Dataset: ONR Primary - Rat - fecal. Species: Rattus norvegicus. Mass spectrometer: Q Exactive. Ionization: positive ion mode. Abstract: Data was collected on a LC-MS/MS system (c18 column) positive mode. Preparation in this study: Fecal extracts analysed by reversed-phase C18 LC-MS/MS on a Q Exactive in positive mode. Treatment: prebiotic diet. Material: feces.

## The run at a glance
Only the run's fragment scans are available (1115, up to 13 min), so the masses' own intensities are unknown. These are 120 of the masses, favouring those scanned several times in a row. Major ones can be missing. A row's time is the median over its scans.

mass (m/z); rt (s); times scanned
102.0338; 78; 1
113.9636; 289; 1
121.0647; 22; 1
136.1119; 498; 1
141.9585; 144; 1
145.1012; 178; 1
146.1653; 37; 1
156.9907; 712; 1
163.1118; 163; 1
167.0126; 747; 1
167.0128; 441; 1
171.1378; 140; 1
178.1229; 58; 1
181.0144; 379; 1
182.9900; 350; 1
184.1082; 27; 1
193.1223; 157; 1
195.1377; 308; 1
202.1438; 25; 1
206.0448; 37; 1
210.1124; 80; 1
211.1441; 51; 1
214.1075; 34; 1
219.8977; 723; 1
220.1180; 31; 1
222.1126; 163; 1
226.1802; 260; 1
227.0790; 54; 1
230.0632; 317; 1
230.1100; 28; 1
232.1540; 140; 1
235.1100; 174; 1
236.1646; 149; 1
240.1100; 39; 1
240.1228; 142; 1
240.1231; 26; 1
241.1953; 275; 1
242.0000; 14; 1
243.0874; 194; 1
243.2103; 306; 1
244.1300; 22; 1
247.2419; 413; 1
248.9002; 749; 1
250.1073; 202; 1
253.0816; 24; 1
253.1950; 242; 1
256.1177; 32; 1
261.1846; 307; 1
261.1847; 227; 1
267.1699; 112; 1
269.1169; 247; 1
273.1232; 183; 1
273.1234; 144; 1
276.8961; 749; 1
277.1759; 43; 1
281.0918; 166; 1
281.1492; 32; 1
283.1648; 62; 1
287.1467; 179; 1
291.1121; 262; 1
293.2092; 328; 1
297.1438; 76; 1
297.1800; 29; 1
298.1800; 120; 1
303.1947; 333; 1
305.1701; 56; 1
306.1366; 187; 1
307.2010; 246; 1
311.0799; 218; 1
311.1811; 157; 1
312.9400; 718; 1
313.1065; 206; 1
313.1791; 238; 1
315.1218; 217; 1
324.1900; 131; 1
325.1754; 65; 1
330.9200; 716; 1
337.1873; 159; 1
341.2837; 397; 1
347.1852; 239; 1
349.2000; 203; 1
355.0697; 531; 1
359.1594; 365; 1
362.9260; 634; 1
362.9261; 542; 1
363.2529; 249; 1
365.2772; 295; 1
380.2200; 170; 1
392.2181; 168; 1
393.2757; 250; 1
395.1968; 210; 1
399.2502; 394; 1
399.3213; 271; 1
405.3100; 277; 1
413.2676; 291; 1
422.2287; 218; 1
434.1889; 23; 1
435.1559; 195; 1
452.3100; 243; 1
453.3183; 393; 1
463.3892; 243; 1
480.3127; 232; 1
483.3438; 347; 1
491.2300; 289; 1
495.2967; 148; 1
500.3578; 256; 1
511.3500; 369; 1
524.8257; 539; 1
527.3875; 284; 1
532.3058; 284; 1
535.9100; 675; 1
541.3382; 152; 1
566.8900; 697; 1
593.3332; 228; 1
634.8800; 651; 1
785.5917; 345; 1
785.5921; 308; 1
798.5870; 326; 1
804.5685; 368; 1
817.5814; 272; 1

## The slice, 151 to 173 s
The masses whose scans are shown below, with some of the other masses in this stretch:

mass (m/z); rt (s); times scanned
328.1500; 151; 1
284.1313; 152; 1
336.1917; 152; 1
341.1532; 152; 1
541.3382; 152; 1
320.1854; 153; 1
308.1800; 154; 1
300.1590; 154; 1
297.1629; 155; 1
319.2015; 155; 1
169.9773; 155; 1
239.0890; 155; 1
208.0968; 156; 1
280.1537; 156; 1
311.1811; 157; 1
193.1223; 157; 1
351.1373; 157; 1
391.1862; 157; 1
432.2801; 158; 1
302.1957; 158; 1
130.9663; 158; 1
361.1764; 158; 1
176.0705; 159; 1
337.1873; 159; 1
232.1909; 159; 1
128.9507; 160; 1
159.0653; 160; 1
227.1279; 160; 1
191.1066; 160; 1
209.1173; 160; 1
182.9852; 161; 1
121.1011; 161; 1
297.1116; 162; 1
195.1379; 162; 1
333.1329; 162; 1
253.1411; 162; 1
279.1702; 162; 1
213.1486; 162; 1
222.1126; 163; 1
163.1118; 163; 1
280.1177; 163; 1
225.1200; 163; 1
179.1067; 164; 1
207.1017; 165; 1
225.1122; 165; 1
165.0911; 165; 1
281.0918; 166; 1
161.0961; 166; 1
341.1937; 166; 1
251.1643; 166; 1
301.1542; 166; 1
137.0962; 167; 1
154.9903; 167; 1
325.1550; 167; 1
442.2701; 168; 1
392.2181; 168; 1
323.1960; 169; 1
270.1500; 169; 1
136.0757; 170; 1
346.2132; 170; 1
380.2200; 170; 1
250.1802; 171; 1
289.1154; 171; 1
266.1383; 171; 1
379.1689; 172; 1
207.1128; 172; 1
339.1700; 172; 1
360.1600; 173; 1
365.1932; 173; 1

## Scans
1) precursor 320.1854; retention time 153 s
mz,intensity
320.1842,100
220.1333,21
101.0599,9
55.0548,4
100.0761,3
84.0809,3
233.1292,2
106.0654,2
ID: Ion formula C18H26NO4+; adduct and structure open. Confidence 0.98.
Peaks:
- m/z 320.1842 C18H26NO4+ precursor
- m/z 220.1333 C13H18NO2+
- m/z 106.0654 C7H8N+
- m/z 101.0599 C5H9O2+
- m/z 100.0761 C5H10NO+
- m/z 84.0809 C5H10N+
- m/z 55.0548 C4H7+

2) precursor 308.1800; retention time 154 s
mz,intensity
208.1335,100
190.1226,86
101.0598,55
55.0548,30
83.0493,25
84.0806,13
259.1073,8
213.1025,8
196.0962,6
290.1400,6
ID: By mass alone: 101.0598 C5H9O2+, 84.0806 C5H10N+, 83.0493 C5H7O+, 55.0548 C4H7+.

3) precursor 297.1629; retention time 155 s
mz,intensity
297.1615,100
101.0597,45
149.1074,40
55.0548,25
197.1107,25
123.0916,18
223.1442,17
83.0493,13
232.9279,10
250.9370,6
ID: Formula candidates: C15H25N2O2S+, score 0.53. The first would be C15H24N2O2S as [M+H]+. Under C15H25N2O2S+: assigned product ions: 223.1442 C12H19N2O2+, 197.1107 C10H17N2S+, 149.1074 C9H13N2+, 123.0916 C7H11N2+, 101.0597 C5H9O2+, 83.0493 C5H7O+, 55.0548 C4H7+.

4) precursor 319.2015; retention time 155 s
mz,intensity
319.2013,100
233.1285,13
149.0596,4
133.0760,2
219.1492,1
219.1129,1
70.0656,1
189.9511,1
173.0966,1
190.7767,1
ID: Best ion formula, uncertain: C18H27N2O3+. A better scan would help confirm this. Confidence 0.71.
Peaks:
- m/z 319.2013 C18H27N2O3+ precursor
- m/z 233.1285 C13H17N2O2+
- m/z 219.1492 C13H19N2O+
- m/z 219.1129 C12H15N2O2+
- m/z 173.0966 C12H13O+
- m/z 149.0596 C9H9O2+
- m/z 133.0760 C8H9N2+
- m/z 70.0656 C4H8N+

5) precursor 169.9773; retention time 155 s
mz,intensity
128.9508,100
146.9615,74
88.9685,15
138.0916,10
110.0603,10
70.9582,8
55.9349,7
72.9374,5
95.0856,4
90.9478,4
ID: Reads as iron adduct ion (FeC4H6N2O2+). Confidence 0.91.

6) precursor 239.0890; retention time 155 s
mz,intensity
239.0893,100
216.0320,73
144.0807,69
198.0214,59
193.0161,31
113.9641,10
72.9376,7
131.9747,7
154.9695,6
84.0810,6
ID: Best ion formula, uncertain: C10H16NaO5+. Another ion of the same compound would help confirm this. Some main peaks are unassigned, so the spectrum may be mixed.

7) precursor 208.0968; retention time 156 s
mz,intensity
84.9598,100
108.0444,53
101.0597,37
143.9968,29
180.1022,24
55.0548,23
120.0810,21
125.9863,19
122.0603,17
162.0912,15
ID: Reads as calcium adduct ion (CaC5H18N3O3+). Confidence 0.67.

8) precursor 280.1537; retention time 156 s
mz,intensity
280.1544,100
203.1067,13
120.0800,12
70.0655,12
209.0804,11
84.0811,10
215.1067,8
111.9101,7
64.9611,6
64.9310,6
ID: Ion formula C15H22NO4+; adduct and structure open. A better scan would help confirm this. Confidence 0.96.
Peaks:
- m/z 280.1544 C15H22NO4+ precursor
- m/z 215.1067 C14H15O2+
- m/z 209.0804 C11H13O4+
- m/z 203.1067 C13H15O2+
- m/z 120.0800 C8H10N+
- m/z 84.0811 C5H10N+
- m/z 70.0655 C4H8N+

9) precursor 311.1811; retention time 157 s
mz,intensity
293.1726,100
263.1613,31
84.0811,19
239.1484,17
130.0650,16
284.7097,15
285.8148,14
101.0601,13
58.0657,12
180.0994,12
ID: By mass alone: 101.0601 C5H9O2+, 84.0811 C5H10N+, 58.0657 C3H8N+. Possible markers: 84.0811 (lysine or pipecolate immonium).

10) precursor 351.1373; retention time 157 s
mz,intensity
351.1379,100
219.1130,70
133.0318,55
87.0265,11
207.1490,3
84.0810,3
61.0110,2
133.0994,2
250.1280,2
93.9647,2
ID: Formula candidates: C17H23N2O4S+, score 0.79. The first would be C17H22N2O4S as [M+H]+. Under C17H23N2O4S+: assigned product ions: 219.1130 C12H15N2O2+, 133.0318 C5H9O2S+, 87.0265 C4H7S+.

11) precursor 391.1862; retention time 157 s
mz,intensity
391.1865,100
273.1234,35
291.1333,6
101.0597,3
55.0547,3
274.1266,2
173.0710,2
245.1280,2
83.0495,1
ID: Formula candidates: C20H27N2O6+, score 0.83. The first would be C20H26N2O6 as [M+H]+. Under C20H27N2O6+: fragments: 291.1333 C15H19N2O4+, 273.1234 C15H17N2O3+, 245.1280 C14H17N2O2+, 173.0710 C10H9N2O+, 101.0597 C5H9O2+, 55.0547 C4H7+.

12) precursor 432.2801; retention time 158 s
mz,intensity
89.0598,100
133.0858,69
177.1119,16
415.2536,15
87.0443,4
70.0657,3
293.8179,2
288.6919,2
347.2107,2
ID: [M+NH4]+ of C18H38O10, probably Nonaethylene glycol, OCCOCCOCCOCCOCCOCCOCCOCCOCCO. Confidence 0.87.
Ranked candidates for C18H38O10 [M+NH4]+:
- Nonaethylene glycol, OCCOCCOCCOCCOCCOCCOCCOCCOCCO 87%
- other 13%
Peaks:
- m/z 415.2536 C18H39O10+
- m/z 177.1119 C8H17O4+
- m/z 133.0858 C6H13O3+
- m/z 89.0598 C4H9O2+
- m/z 87.0443 C4H7O2+

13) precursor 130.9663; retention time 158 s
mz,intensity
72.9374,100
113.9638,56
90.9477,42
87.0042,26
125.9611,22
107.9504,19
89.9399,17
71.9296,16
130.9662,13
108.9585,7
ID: Likely inorganic or metal-containing ion. Confidence 0.80.

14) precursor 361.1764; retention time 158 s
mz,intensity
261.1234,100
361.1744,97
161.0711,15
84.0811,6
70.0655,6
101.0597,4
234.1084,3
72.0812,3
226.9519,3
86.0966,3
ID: By mass alone: 84.0811 C5H10N+, 70.0655 C4H8N+. Formula candidates: C19H25N2O5+, score 0.36.

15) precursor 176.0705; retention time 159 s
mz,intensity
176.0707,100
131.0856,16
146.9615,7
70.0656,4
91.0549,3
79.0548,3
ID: Best ion formula, uncertain: C10H10NO2+.

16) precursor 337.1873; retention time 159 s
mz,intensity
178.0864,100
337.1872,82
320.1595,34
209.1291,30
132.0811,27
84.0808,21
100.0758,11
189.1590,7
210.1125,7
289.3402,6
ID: Best ion formula, uncertain: C16H25N4O4+. Confidence 0.73.
Peaks:
- m/z 337.1872 C16H25N4O4+ precursor
- m/z 320.1595 C16H22N3O4+
- m/z 210.1125 C11H16NO3+
- m/z 209.1291 C11H17N2O2+
- m/z 189.1590 C9H21N2O2+
- m/z 178.0864 C10H12NO2+
- m/z 132.0811 C9H10N+
- m/z 100.0758 C5H10NO+
- m/z 84.0808 C5H10N+

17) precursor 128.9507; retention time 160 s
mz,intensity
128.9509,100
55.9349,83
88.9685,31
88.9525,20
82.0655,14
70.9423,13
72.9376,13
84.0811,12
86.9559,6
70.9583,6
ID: Likely inorganic or metal-containing ion. Confidence 0.80.

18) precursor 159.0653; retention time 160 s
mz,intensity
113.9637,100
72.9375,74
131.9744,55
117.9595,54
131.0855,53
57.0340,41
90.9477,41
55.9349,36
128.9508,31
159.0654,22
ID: Best ion formula, uncertain: C7H11O4+. A better scan would help confirm this. Some main peaks are unassigned, so the spectrum may be mixed.

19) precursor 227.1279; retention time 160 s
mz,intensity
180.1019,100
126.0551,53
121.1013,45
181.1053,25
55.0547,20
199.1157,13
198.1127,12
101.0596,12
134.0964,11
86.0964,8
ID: Best ion formula, uncertain: C12H19O4+. Another ion of the same compound would help confirm this.

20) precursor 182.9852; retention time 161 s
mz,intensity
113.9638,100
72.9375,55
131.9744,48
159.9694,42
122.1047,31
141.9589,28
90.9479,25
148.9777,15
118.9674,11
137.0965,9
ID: Likely inorganic or metal-containing ion. Confidence 0.80.

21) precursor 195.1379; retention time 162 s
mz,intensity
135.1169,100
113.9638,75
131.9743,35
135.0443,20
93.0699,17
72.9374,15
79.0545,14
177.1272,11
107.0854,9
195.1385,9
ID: Ion C12H19O2+, likely [M+H]+ of C12H18O2; structure open.

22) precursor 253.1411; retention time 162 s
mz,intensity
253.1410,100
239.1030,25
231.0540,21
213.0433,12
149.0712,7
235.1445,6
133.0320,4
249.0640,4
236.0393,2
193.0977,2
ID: Ion formula C12H22NaO4+; adduct and structure open. Another ion of the same compound would help confirm this.

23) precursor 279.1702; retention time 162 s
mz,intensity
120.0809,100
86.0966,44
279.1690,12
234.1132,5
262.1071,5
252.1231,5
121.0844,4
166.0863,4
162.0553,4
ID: [M+H]+ of C15H22N2O3; a weak lead is H-Phe-Leu-OH, CC(C)CC(NC(=O)C(N)Cc1ccccc1)C(=O)O or something close to it. Confidence 0.54. Likely class: Carboxylic acids and derivatives.
Peaks:
- m/z 279.1690 C15H23N2O3+ precursor
- m/z 234.1132 C13H16NO3+
- m/z 166.0863 C9H12NO2+
- m/z 120.0809 C8H10N+
- m/z 86.0966 C5H12N+

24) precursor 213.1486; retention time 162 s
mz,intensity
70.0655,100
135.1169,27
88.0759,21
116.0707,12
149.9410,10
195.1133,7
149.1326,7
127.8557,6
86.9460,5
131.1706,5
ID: By mass alone: 149.1326 C11H17+, 135.1169 C10H15+.

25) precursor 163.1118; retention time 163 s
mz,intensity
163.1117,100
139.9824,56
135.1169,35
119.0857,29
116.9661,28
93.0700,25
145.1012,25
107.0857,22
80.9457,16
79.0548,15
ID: Neutral losses: H2O to 145.1012, CO to 135.1169. By mass alone: 145.1012 C11H13+, 135.1169 C10H15+, 119.0857 C9H11+, 107.0857 C8H11+, 93.0700 C7H9+, 79.0548 C6H7+.

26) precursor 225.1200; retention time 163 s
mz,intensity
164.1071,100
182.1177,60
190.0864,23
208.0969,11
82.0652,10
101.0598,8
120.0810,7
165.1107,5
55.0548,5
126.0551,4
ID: By mass alone: 164.1071 C10H14NO+, 101.0598 C5H9O2+, 82.0652 C5H8N+.

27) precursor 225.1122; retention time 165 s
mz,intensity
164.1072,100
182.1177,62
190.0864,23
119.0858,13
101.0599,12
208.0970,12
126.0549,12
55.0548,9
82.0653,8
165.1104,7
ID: Best ion formula, uncertain: C12H17O4+. Another ion of the same compound would help confirm this. Some main peaks are unassigned, so the spectrum may be mixed.

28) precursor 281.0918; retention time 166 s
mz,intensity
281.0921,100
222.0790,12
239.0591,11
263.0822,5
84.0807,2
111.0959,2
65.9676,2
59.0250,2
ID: Ion C16H13N2O3+, likely [M+H]+ of C16H12N2O3; structure open. A better scan would help confirm this. Confidence 0.80.
Peaks:
- m/z 281.0921 C16H13N2O3+ precursor
- m/z 263.0822 C16H11N2O2+
- m/z 222.0790 C14H10N2O+•

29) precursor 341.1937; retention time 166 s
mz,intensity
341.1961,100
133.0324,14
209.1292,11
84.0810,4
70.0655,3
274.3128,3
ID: By mass alone: 84.0810 C5H10N+, 70.0655 C4H8N+. Possible markers: 84.0810 (lysine or pipecolate immonium), 70.0655 (proline immonium).

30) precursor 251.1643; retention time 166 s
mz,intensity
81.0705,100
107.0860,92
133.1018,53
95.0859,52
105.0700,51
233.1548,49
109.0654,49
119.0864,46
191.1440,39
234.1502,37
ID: Ion formula C15H23O3+; adduct and structure open. Confidence 1.00.
Peaks:
- m/z 233.1548 C15H21O2+
- m/z 191.1440 C13H19O+
- m/z 133.1018 C10H13+
- m/z 119.0864 C9H11+
- m/z 109.0654 C7H9O+
- m/z 107.0860 C8H11+
- m/z 105.0700 C8H9+
- m/z 95.0859 C7H11+
- m/z 81.0705 C6H9+

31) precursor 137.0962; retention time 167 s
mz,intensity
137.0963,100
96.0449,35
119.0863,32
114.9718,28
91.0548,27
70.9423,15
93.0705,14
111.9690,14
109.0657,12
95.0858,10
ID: Ion formula C9H13O+; adduct and structure open. Confidence 1.00.
Peaks:
- m/z 137.0963 C9H13O+ precursor
- m/z 119.0863 C9H11+
- m/z 109.0657 C7H9O+
- m/z 95.0858 C7H11+
- m/z 93.0705 C7H9+
- m/z 91.0548 C7H7+

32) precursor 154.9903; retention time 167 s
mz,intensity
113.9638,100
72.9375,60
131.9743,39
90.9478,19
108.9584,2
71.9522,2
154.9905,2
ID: Likely inorganic or metal-containing ion. Confidence 0.80.

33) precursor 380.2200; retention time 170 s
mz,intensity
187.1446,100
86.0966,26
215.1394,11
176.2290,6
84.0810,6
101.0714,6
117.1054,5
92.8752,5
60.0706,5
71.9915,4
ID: Ion C19H30N3O5+, likely [M+H]+ of C19H29N3O5; structure open. Confidence 0.96.
Ranked candidates for C19H29N3O5 [M+H]+:
- Thr-Ile-Phe, CCC(C)C(NC(=O)C(N)C(C)O)C(=O)NC(Cc1ccccc1)C(=O)O 44%
- Thr-Leu-Phe, CC(C)CC(NC(=O)C(N)C(C)O)C(=O)NC(Cc1ccccc1)C(=O)O 7%
- other 49%
Peaks:
- m/z 215.1394 C10H19N2O3+
- m/z 187.1446 C9H19N2O2+
- m/z 101.0714 C4H9N2O+
- m/z 86.0966 C5H12N+
- m/z 84.0810 C5H10N+

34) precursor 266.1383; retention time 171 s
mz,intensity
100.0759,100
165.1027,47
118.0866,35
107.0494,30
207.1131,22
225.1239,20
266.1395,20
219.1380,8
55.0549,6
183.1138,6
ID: Ion formula C14H20NO4+; adduct and structure open. Confidence 1.00.
Peaks:
- m/z 266.1395 C14H20NO4+ precursor
- m/z 118.0866 C5H12NO2+
- m/z 107.0494 C7H7O+
- m/z 100.0759 C5H10NO+
- m/z 55.0549 C4H7+

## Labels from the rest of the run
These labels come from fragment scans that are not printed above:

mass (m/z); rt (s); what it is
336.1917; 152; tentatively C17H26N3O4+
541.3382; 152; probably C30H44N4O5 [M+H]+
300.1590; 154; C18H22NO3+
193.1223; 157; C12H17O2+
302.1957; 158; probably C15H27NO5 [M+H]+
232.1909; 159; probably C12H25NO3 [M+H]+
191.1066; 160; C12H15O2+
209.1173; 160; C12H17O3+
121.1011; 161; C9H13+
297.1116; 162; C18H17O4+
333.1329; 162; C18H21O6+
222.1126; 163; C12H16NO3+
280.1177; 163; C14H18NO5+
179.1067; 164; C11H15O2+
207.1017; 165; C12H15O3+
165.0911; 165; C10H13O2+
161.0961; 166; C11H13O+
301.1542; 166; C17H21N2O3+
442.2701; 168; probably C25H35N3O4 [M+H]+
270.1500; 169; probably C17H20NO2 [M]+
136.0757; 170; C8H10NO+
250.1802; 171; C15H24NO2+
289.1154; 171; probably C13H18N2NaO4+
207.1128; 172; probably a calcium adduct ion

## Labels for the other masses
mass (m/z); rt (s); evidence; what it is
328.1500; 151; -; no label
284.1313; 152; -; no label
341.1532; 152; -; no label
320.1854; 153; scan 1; C18H26NO4+
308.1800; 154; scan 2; no label
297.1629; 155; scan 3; no label
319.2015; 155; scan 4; tentatively C18H27N2O3+
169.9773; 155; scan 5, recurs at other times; probably an iron adduct ion (perhaps background, or a peak's tail)
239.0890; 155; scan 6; tentatively C10H16NaO5+ (the spectrum may be mixed)
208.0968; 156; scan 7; probably a calcium adduct ion
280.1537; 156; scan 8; probably C15H22NO4+
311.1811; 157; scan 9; no label
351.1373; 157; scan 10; no label
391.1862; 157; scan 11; no label
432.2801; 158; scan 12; likely Nonaethylene glycol, C18H38O10 [M+NH4]+, usually a lab contaminant
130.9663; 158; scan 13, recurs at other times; probably an inorganic or metal-containing ion (perhaps background, or a peak's tail)
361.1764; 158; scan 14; no label
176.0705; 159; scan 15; tentatively C10H10NO2+
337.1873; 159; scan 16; tentatively C16H25N4O4+
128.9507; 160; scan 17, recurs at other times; probably an inorganic or metal-containing ion (perhaps background, or a peak's tail)
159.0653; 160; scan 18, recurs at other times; tentatively C7H11O4+ (the spectrum may be mixed) (perhaps background, or a peak's tail)
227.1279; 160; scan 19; tentatively C12H19O4+
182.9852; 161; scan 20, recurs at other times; probably an inorganic or metal-containing ion (perhaps background, or a peak's tail)
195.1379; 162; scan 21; probably C12H18O2 [M+H]+
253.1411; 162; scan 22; probably C12H22NaO4+
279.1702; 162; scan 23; tentatively H-Phe-Leu-OH or an isomer, C15H22N2O3 [M+H]+
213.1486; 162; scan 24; no label
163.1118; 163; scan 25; no label
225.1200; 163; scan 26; no label
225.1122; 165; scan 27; tentatively C12H17O4+ (the spectrum may be mixed)
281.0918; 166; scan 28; probably C16H12N2O3 [M+H]+
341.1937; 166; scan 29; no label
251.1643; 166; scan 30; C15H23O3+
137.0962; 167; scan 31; C9H13O+
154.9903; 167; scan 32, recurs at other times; probably an inorganic or metal-containing ion (perhaps background, or a peak's tail)
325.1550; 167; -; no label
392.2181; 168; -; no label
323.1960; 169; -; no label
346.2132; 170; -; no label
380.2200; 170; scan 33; probably C19H29N3O5 [M+H]+
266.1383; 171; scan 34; C14H20NO4+
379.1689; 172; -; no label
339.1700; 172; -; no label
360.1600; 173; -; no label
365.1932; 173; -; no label